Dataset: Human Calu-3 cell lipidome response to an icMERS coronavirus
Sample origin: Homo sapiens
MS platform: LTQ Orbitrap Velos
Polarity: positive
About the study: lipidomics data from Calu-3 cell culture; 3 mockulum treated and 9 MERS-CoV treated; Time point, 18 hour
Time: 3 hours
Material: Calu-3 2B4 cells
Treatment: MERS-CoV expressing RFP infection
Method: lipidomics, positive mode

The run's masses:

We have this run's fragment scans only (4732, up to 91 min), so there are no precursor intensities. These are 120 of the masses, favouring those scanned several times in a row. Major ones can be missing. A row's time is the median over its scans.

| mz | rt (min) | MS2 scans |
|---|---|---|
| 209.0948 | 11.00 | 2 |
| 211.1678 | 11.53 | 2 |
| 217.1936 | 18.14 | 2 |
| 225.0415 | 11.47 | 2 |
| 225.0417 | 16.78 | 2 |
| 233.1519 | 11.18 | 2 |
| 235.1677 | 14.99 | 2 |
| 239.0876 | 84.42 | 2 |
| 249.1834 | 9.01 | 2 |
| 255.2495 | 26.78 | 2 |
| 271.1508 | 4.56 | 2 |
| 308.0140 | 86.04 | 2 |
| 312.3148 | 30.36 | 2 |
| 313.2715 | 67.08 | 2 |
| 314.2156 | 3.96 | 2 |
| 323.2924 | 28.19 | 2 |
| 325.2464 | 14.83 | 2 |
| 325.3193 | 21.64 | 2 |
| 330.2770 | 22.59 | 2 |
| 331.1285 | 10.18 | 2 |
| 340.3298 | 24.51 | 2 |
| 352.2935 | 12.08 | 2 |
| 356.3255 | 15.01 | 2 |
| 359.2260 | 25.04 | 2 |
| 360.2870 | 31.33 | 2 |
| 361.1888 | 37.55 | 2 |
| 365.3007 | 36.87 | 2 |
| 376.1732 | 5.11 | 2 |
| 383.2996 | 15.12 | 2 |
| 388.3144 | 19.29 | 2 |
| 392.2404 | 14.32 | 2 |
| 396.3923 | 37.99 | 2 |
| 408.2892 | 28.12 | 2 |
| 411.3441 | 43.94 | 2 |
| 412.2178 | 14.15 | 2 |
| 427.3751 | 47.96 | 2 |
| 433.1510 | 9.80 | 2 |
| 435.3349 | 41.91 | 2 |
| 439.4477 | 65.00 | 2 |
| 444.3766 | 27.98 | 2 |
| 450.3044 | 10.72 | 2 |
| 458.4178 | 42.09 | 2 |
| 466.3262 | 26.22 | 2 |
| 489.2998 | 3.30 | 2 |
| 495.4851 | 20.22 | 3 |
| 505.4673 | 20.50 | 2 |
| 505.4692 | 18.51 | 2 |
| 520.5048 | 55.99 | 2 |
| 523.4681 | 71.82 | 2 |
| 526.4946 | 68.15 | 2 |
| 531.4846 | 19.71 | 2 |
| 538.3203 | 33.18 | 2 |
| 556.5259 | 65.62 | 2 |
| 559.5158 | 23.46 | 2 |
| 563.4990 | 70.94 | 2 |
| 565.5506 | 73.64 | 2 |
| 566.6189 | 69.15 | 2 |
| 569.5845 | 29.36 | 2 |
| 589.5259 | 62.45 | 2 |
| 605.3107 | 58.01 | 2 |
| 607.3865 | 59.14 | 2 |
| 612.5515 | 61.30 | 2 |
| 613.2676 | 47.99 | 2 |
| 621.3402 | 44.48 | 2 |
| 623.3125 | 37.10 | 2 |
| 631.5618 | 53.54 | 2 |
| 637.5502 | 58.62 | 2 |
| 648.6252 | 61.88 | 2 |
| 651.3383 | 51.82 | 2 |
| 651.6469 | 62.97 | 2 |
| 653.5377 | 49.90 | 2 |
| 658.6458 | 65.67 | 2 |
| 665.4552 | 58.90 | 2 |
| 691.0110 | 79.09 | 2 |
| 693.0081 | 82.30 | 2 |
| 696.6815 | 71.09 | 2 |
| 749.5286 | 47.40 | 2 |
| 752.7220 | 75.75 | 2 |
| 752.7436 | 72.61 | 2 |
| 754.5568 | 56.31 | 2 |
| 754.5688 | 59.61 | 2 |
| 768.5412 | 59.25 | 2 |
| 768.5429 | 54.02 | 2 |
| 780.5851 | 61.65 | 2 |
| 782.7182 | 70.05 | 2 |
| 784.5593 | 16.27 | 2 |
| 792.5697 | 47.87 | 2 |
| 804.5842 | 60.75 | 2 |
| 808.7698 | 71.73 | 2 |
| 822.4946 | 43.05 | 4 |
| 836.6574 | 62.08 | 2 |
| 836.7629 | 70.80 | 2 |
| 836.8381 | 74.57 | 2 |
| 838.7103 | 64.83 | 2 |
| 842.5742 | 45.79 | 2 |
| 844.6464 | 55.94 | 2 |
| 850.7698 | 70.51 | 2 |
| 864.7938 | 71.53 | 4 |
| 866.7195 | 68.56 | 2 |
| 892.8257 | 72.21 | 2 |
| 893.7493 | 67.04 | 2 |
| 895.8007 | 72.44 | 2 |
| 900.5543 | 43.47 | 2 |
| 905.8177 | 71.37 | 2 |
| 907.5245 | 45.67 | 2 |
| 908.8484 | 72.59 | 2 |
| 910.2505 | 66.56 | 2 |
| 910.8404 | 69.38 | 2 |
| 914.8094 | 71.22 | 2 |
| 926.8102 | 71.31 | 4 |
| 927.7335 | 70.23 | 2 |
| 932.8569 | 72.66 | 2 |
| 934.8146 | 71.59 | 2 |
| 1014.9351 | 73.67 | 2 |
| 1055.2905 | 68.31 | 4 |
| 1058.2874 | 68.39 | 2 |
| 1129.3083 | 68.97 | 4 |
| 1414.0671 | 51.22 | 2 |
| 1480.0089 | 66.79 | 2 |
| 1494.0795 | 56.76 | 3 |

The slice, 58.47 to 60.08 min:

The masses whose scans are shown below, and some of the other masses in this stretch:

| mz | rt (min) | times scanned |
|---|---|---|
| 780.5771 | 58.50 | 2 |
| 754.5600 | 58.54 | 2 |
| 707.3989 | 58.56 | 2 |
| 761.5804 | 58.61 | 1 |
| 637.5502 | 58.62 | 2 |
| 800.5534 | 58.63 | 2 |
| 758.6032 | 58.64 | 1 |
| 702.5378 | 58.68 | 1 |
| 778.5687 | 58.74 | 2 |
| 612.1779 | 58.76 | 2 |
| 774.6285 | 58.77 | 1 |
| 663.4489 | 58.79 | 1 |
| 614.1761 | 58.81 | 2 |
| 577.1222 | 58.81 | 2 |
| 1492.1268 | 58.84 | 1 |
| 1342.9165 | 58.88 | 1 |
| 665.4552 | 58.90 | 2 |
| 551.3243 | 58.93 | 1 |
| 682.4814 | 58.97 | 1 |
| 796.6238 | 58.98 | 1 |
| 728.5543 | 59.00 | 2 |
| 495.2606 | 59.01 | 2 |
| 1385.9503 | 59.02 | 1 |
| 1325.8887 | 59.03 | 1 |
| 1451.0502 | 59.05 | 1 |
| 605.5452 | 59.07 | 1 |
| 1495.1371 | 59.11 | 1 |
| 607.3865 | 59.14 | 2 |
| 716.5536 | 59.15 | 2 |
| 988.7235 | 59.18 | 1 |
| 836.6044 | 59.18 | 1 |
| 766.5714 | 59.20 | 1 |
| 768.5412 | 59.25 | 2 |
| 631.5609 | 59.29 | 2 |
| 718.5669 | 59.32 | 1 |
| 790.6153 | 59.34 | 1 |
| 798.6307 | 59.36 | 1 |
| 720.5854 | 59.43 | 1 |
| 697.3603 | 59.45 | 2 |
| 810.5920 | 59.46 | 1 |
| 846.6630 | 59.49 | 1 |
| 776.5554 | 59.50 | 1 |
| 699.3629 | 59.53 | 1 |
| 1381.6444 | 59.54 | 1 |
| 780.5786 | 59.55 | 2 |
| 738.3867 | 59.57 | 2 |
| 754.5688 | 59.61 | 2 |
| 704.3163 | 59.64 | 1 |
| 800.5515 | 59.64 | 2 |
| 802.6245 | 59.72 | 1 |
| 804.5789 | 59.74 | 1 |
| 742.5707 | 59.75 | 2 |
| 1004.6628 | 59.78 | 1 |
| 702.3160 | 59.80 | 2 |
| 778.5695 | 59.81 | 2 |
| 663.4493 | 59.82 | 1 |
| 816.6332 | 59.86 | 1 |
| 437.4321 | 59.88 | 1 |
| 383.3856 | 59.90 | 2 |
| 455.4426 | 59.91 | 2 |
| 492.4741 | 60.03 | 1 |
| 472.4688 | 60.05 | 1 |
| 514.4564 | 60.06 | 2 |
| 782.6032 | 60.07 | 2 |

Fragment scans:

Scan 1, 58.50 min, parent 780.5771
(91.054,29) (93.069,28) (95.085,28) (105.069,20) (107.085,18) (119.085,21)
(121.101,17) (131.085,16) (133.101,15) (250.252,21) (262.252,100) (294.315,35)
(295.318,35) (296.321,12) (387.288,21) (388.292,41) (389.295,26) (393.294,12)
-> Tentative composition C45H81NO7P+. What was isolated is the M+2 isotope of that ion.

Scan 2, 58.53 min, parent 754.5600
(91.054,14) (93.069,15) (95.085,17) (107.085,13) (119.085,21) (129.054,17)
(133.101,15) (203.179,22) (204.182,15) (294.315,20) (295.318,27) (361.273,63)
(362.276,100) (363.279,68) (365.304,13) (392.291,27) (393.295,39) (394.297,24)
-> Small ions: 133.101 C10H13+, 129.054 C6H9O3+, 119.085 C9H11+, 107.085 C8H11+, 95.085 C7H11+, 93.069 C7H9+, 91.054 C7H7+. No formula scored well. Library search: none.

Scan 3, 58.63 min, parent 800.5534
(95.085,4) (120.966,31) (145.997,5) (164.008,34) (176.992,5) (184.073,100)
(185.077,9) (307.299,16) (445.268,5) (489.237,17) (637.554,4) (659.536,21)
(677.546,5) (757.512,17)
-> Tentative composition C45H80NNaO7P+. Likely class: Glycerophospholipids.
Peaks: 95.085 C7H11+; 145.997 C2H6NNaO3P+; 164.008 C2H8NNaO4P+; 176.992 C3H7NaO5P+; 307.299 C21H39O+; 445.268 C21H43NaO6P+; 489.237 C25H39NaO6P+; 637.554 C43H73O3+; 757.512 C43H75NaO7P+ (loss of C2H5N)

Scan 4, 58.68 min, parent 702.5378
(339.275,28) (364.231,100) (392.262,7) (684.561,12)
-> Tentative composition C39H77NO7P+. A better scan would help confirm this.

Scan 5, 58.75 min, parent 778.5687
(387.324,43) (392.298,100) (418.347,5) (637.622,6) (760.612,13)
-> Composition C45H81NO7P+; not identified further. A better scan would help confirm this.

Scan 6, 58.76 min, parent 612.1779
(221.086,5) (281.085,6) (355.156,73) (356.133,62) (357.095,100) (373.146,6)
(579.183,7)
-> Reads as siloxane background ion. A better scan would help confirm this.

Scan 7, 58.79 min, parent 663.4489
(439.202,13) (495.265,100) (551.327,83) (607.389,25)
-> [M+H]+ of C42H63O4P; probably Tris(2,4-di-tert-butylphenyl)phosphate, CC(C)(C)c1ccc(OP(=O)(Oc2ccc(C(C)(C)C)cc2C(C)(C)C)Oc2ccc(C(C)(C)C)cc2C(C)(C)C)c(C(C)(C)C)c1 or a near isomer. Likely class: Organic phosphoric acids and derivatives.
Structure candidates for C42H63O4P [M+H]+, most likely first: Tris(2,4-di-tert-butylphenyl)phosphate, CC(C)(C)c1ccc(OP(=O)(Oc2ccc(C(C)(C)C)cc2C(C)(C)C)Oc2ccc(C(C)(C)C)cc2C(C)(C)C)c(C(C)(C)C)c1: 0.40; tris(3,5-ditert-butylphenyl) phosphate, CC(C)(C)c1cc(OP(=O)(Oc2cc(C(C)(C)C)cc(C(C)(C)C)c2)Oc2cc(C(C)(C)C)cc(C(C)(C)C)c2)cc(C(C)(C)C)c1: 0.04; something else: 0.56
Peaks: 439.202 C26H32O4P+; 495.265 C30H40O4P+; 551.327 C34H48O4P+; 607.389 C38H56O4P+ (loss of C4H8)

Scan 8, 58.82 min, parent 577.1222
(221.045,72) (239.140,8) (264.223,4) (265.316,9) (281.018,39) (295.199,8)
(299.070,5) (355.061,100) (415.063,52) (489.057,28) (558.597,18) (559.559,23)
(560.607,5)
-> Reads as siloxane background ion. A better scan would help confirm this.

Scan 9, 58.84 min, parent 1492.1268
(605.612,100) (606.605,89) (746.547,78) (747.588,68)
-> Tentative composition C82H161N2O16P2+. Another ion of the same compound would help confirm this. Some main peaks are unassigned, so the spectrum may be mixed.

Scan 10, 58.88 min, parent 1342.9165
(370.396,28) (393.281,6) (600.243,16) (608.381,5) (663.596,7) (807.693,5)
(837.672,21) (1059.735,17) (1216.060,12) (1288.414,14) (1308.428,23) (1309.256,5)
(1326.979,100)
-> Tentative composition C84H130NO8P2+. Another ion of the same compound would help confirm this. Some main peaks are unassigned, so the spectrum may be mixed.

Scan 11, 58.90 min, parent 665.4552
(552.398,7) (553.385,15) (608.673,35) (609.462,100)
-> Tentative composition C42H64O4P+. What was isolated is the M+2 isotope of that ion.

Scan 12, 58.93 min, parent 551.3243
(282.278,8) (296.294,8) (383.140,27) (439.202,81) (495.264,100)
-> Tentatively bis(2,4-ditert-butylphenyl) phenyl phosphate, CC(C)(C)c1ccc(OP(=O)(Oc2ccccc2)Oc2ccc(C(C)(C)C)cc2C(C)(C)C)c(C(C)(C)C)c1 (C34H47O4P, [M+H]+). Likely class: Organic phosphoric acids and derivatives.
Structure candidates for C34H47O4P [M+H]+, most likely first: bis(2,4-ditert-butylphenyl) phenyl phosphate, CC(C)(C)c1ccc(OP(=O)(Oc2ccccc2)Oc2ccc(C(C)(C)C)cc2C(C)(C)C)c(C(C)(C)C)c1: 0.54; something else: 0.46
Peaks: 383.140 C22H24O4P+; 439.202 C26H32O4P+; 495.264 C30H40O4P+ (loss of C4H8)

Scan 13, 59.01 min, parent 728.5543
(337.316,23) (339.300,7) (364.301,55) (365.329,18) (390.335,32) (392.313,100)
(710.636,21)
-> Tentative composition C41H79NO7P+. A better scan would help confirm this.

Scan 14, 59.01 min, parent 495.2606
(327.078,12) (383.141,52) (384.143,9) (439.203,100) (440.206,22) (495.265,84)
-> Tentatively tris(4-tert-butylphenyl) phosphate, CC(C)(C)c1ccc(OP(=O)(Oc2ccc(C(C)(C)C)cc2)Oc2ccc(C(C)(C)C)cc2)cc1 (C30H39O4P, [M+H]+). Likely class: Organic phosphoric acids and derivatives.
Structure candidates for C30H39O4P [M+H]+, most likely first: tris(4-tert-butylphenyl) phosphate, CC(C)(C)c1ccc(OP(=O)(Oc2ccc(C(C)(C)C)cc2)Oc2ccc(C(C)(C)C)cc2)cc1: 0.54; Tris(tert-butylphenyl) phosphate, CC(C)(C)c1ccccc1OP(=O)(Oc1ccccc1C(C)(C)C)Oc1ccccc1C(C)(C)C: 0.09; tris[4-(2-methylpropyl)phenyl] phosphate, CC(C)Cc1ccc(OP(=O)(Oc2ccc(CC(C)C)cc2)Oc2ccc(CC(C)C)cc2)cc1: 0.06; something else: 0.31
Peaks: 327.078 C18H16O4P+; 383.141 C22H24O4P+; 439.203 C26H32O4P+ (loss of C4H8); 495.265 C30H40O4P+ (precursor)

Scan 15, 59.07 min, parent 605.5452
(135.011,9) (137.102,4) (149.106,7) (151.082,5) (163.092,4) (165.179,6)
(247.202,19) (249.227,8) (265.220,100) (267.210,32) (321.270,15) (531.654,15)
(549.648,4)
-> Composition C39H73O4+; not identified further. A better scan would help confirm this.

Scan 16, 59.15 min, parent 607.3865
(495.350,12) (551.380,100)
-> Tentative composition C38H56O4P+. A better scan would help confirm this. Some main peaks are unassigned, so the spectrum may be mixed.

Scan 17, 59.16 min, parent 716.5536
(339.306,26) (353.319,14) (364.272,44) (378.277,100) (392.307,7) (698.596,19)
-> C40H79NO7P+; most likely C40H78NO7P as [M+H]+. No structure assigned. A better scan would help confirm this.
Peaks: 353.319 C26H41+

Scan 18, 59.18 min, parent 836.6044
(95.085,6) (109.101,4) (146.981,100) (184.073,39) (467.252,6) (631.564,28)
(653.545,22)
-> C46H88NNaO8P+; most likely C46H88NO8P as [M+Na]+. No structure assigned. A better scan would help confirm this.
Peaks: 95.085 C7H11+; 109.101 C8H13+; 146.981 C2H5NaO4P+; 467.252 C23H41NaO6P+

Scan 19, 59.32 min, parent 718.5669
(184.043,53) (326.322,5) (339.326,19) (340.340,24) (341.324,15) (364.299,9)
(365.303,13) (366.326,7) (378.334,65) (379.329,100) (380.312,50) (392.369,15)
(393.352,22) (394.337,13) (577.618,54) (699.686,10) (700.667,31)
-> Tentative composition C40H81NO7P+. A better scan would help confirm this.

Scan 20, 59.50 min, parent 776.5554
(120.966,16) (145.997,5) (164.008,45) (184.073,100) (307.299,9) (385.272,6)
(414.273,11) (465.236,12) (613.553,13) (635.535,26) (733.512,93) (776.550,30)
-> Tentative composition C45H79NO7P+. A better scan would help confirm this.
Peaks: 184.073 C5H15NO4P+; 307.299 C21H39O+; 385.272 C25H37O3+; 613.553 C41H73O3+; 733.512 C43H74O7P+ (loss of C2H5N); 776.550 C45H79NO7P+ (precursor)

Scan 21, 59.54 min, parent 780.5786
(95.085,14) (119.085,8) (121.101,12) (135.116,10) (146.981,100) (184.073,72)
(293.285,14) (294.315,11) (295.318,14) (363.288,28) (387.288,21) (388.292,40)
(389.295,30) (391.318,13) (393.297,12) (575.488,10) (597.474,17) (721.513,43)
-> Small ions: 135.116 C10H15+, 121.101 C9H13+, 119.085 C9H11+, 95.085 C7H11+. No formula scored well. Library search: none.

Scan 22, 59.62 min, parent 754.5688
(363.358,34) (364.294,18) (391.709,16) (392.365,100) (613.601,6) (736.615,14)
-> Composition C43H81NO7P+; not identified further. Likely class: Glycerophospholipids. A better scan would help confirm this.

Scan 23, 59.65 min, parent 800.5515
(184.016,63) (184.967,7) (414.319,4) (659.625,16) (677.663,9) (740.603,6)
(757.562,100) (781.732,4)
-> Tentative composition C45H80NNaO7P+. Another ion of the same compound would help confirm this. Some main peaks are unassigned, so the spectrum may be mixed.

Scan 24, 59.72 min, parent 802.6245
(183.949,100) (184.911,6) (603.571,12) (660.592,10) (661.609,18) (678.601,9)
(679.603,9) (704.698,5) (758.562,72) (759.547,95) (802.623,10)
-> Tentative composition C45H89NO8P+. A better scan would help confirm this. Some main peaks are unassigned, so the spectrum may be mixed.

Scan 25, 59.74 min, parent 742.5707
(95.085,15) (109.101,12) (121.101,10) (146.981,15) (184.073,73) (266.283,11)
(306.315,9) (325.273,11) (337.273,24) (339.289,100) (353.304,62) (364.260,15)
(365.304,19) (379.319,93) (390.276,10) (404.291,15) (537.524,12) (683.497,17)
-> Tentative composition C42H81NO7P+.
Peaks: 95.085 C7H11+; 109.101 C8H13+; 121.101 C9H13+; 184.073 C5H15NO4P+; 266.283 C18H36N+; 306.315 C21H40N+; 325.273 C20H37O3+; 337.273 C21H37O3+; 339.289 C21H39O3+; 353.304 C22H41O3+; 364.260 C18H39NO4P+; 365.304 C23H41O3+; 379.319 C24H43O3+; 390.276 C20H41NO4P+; 404.291 C21H43NO4P+; 537.524 C35H69O3+; 683.497 C39H72O7P+ (loss of C3H9N)

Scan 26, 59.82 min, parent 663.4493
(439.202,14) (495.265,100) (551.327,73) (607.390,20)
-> [M+H]+ of C42H63O4P; probably Tris(2,4-di-tert-butylphenyl)phosphate, CC(C)(C)c1ccc(OP(=O)(Oc2ccc(C(C)(C)C)cc2C(C)(C)C)Oc2ccc(C(C)(C)C)cc2C(C)(C)C)c(C(C)(C)C)c1 or a near isomer. Likely class: Organic phosphoric acids and derivatives.
Structure candidates for C42H63O4P [M+H]+, most likely first: Tris(2,4-di-tert-butylphenyl)phosphate, CC(C)(C)c1ccc(OP(=O)(Oc2ccc(C(C)(C)C)cc2C(C)(C)C)Oc2ccc(C(C)(C)C)cc2C(C)(C)C)c(C(C)(C)C)c1: 0.40; tris(3,5-ditert-butylphenyl) phosphate, CC(C)(C)c1cc(OP(=O)(Oc2cc(C(C)(C)C)cc(C(C)(C)C)c2)Oc2cc(C(C)(C)C)cc(C(C)(C)C)c2)cc(C(C)(C)C)c1: 0.04; something else: 0.56
Peaks: 439.202 C26H32O4P+; 495.265 C30H40O4P+; 551.327 C34H48O4P+; 607.390 C38H56O4P+ (loss of C4H8)

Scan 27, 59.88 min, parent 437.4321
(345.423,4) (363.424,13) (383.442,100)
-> Tentative composition C29H57O2+. Another ion of the same compound would help confirm this. Some main peaks are unassigned, so the spectrum may be mixed.

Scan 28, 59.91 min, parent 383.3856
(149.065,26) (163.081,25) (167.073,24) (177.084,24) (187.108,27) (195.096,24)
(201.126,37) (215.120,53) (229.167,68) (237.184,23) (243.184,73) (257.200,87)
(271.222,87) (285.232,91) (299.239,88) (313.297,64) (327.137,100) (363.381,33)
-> Tentative composition C25H51O2+. A better scan would help confirm this. Some main peaks are unassigned, so the spectrum may be mixed.

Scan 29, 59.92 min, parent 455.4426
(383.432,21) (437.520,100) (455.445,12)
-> Tentative composition C29H59O3+. A better scan would help confirm this. Some main peaks are unassigned, so the spectrum may be mixed.

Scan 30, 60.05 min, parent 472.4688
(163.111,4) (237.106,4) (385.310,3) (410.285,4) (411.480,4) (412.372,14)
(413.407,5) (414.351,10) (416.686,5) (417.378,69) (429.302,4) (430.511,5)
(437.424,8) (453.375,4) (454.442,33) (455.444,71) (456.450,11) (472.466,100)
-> Precursor loses NH3 to 455.444. Small ions: 163.111 C11H15O+. No formula scored well. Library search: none.

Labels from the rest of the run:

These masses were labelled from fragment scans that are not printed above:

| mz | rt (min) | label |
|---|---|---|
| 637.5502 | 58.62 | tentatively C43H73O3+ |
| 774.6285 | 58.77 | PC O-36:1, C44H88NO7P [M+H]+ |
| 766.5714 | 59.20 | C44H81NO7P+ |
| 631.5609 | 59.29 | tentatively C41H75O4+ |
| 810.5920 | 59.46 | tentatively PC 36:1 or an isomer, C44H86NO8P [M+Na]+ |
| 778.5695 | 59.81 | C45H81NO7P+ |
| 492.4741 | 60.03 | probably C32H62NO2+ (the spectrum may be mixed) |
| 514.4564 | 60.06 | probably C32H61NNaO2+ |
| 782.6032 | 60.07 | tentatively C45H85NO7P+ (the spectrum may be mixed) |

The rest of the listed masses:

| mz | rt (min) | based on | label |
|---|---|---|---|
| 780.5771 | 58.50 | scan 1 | perhaps an isotope peak of C45H81NO7P+ |
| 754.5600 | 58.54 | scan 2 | no label |
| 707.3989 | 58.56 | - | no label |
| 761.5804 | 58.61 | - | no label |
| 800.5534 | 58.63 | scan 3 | tentatively C45H80NNaO7P+ |
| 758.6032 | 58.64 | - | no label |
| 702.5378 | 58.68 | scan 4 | tentatively C39H77NO7P+ |
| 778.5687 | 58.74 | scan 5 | probably C45H81NO7P+ |
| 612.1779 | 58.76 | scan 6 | probably a siloxane background ion |
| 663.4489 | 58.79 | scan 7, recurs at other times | likely Tris(2,4-di-tert-butylphenyl)phosphate or an isomer, C42H63O4P [M+H]+, usually a lab contaminant (perhaps background, or a peak's tail) |
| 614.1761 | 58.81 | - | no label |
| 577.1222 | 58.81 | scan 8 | probably a siloxane background ion |
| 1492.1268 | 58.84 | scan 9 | tentatively C82H161N2O16P2+ (the spectrum may be mixed) |
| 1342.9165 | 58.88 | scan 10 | tentatively C84H130NO8P2+ (the spectrum may be mixed) |
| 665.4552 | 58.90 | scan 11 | perhaps an isotope peak of C42H64O4P+ |
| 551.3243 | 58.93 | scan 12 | tentatively bis(2,4-ditert-butylphenyl) phenyl phosphate, C34H47O4P [M+H]+, usually a lab contaminant |
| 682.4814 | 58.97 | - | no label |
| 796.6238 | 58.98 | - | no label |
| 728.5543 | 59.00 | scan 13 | tentatively C41H79NO7P+ |
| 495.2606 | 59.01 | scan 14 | tentatively tris(4-tert-butylphenyl) phosphate, C30H39O4P [M+H]+, usually a lab contaminant |
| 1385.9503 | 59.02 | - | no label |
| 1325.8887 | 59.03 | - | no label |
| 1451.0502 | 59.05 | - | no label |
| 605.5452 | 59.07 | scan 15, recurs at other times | probably C39H73O4+ (perhaps background, or a peak's tail) |
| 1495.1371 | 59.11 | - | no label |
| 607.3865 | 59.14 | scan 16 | tentatively C38H56O4P+ (the spectrum may be mixed) |
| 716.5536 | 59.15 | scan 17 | probably C40H78NO7P [M+H]+ |
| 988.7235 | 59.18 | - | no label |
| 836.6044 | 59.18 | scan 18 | probably C46H88NO8P [M+Na]+ |
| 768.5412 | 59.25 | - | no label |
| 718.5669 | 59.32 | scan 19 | tentatively C40H81NO7P+ |
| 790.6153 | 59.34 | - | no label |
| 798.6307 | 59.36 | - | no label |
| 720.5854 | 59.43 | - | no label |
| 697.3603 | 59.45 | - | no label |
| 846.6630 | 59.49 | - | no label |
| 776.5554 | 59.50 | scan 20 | tentatively C45H79NO7P+ |
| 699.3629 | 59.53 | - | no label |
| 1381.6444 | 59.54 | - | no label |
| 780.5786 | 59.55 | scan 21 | no label |
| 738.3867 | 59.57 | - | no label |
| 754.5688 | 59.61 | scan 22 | probably C43H81NO7P+ |
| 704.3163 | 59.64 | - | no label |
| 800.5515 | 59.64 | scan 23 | tentatively C45H80NNaO7P+ (the spectrum may be mixed) |
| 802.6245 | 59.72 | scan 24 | tentatively C45H89NO8P+ (the spectrum may be mixed) |
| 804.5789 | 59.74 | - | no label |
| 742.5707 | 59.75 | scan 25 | tentatively C42H81NO7P+ |
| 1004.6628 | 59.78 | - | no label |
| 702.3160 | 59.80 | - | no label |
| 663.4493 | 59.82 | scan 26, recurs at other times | likely Tris(2,4-di-tert-butylphenyl)phosphate or an isomer, C42H63O4P [M+H]+, usually a lab contaminant (perhaps background, or a peak's tail) |
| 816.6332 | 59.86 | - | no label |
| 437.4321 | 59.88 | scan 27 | tentatively C29H57O2+ (the spectrum may be mixed) |
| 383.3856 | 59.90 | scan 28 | tentatively C25H51O2+ (the spectrum may be mixed) |
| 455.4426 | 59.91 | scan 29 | tentatively C29H59O3+ (the spectrum may be mixed) |
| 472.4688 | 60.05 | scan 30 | no label |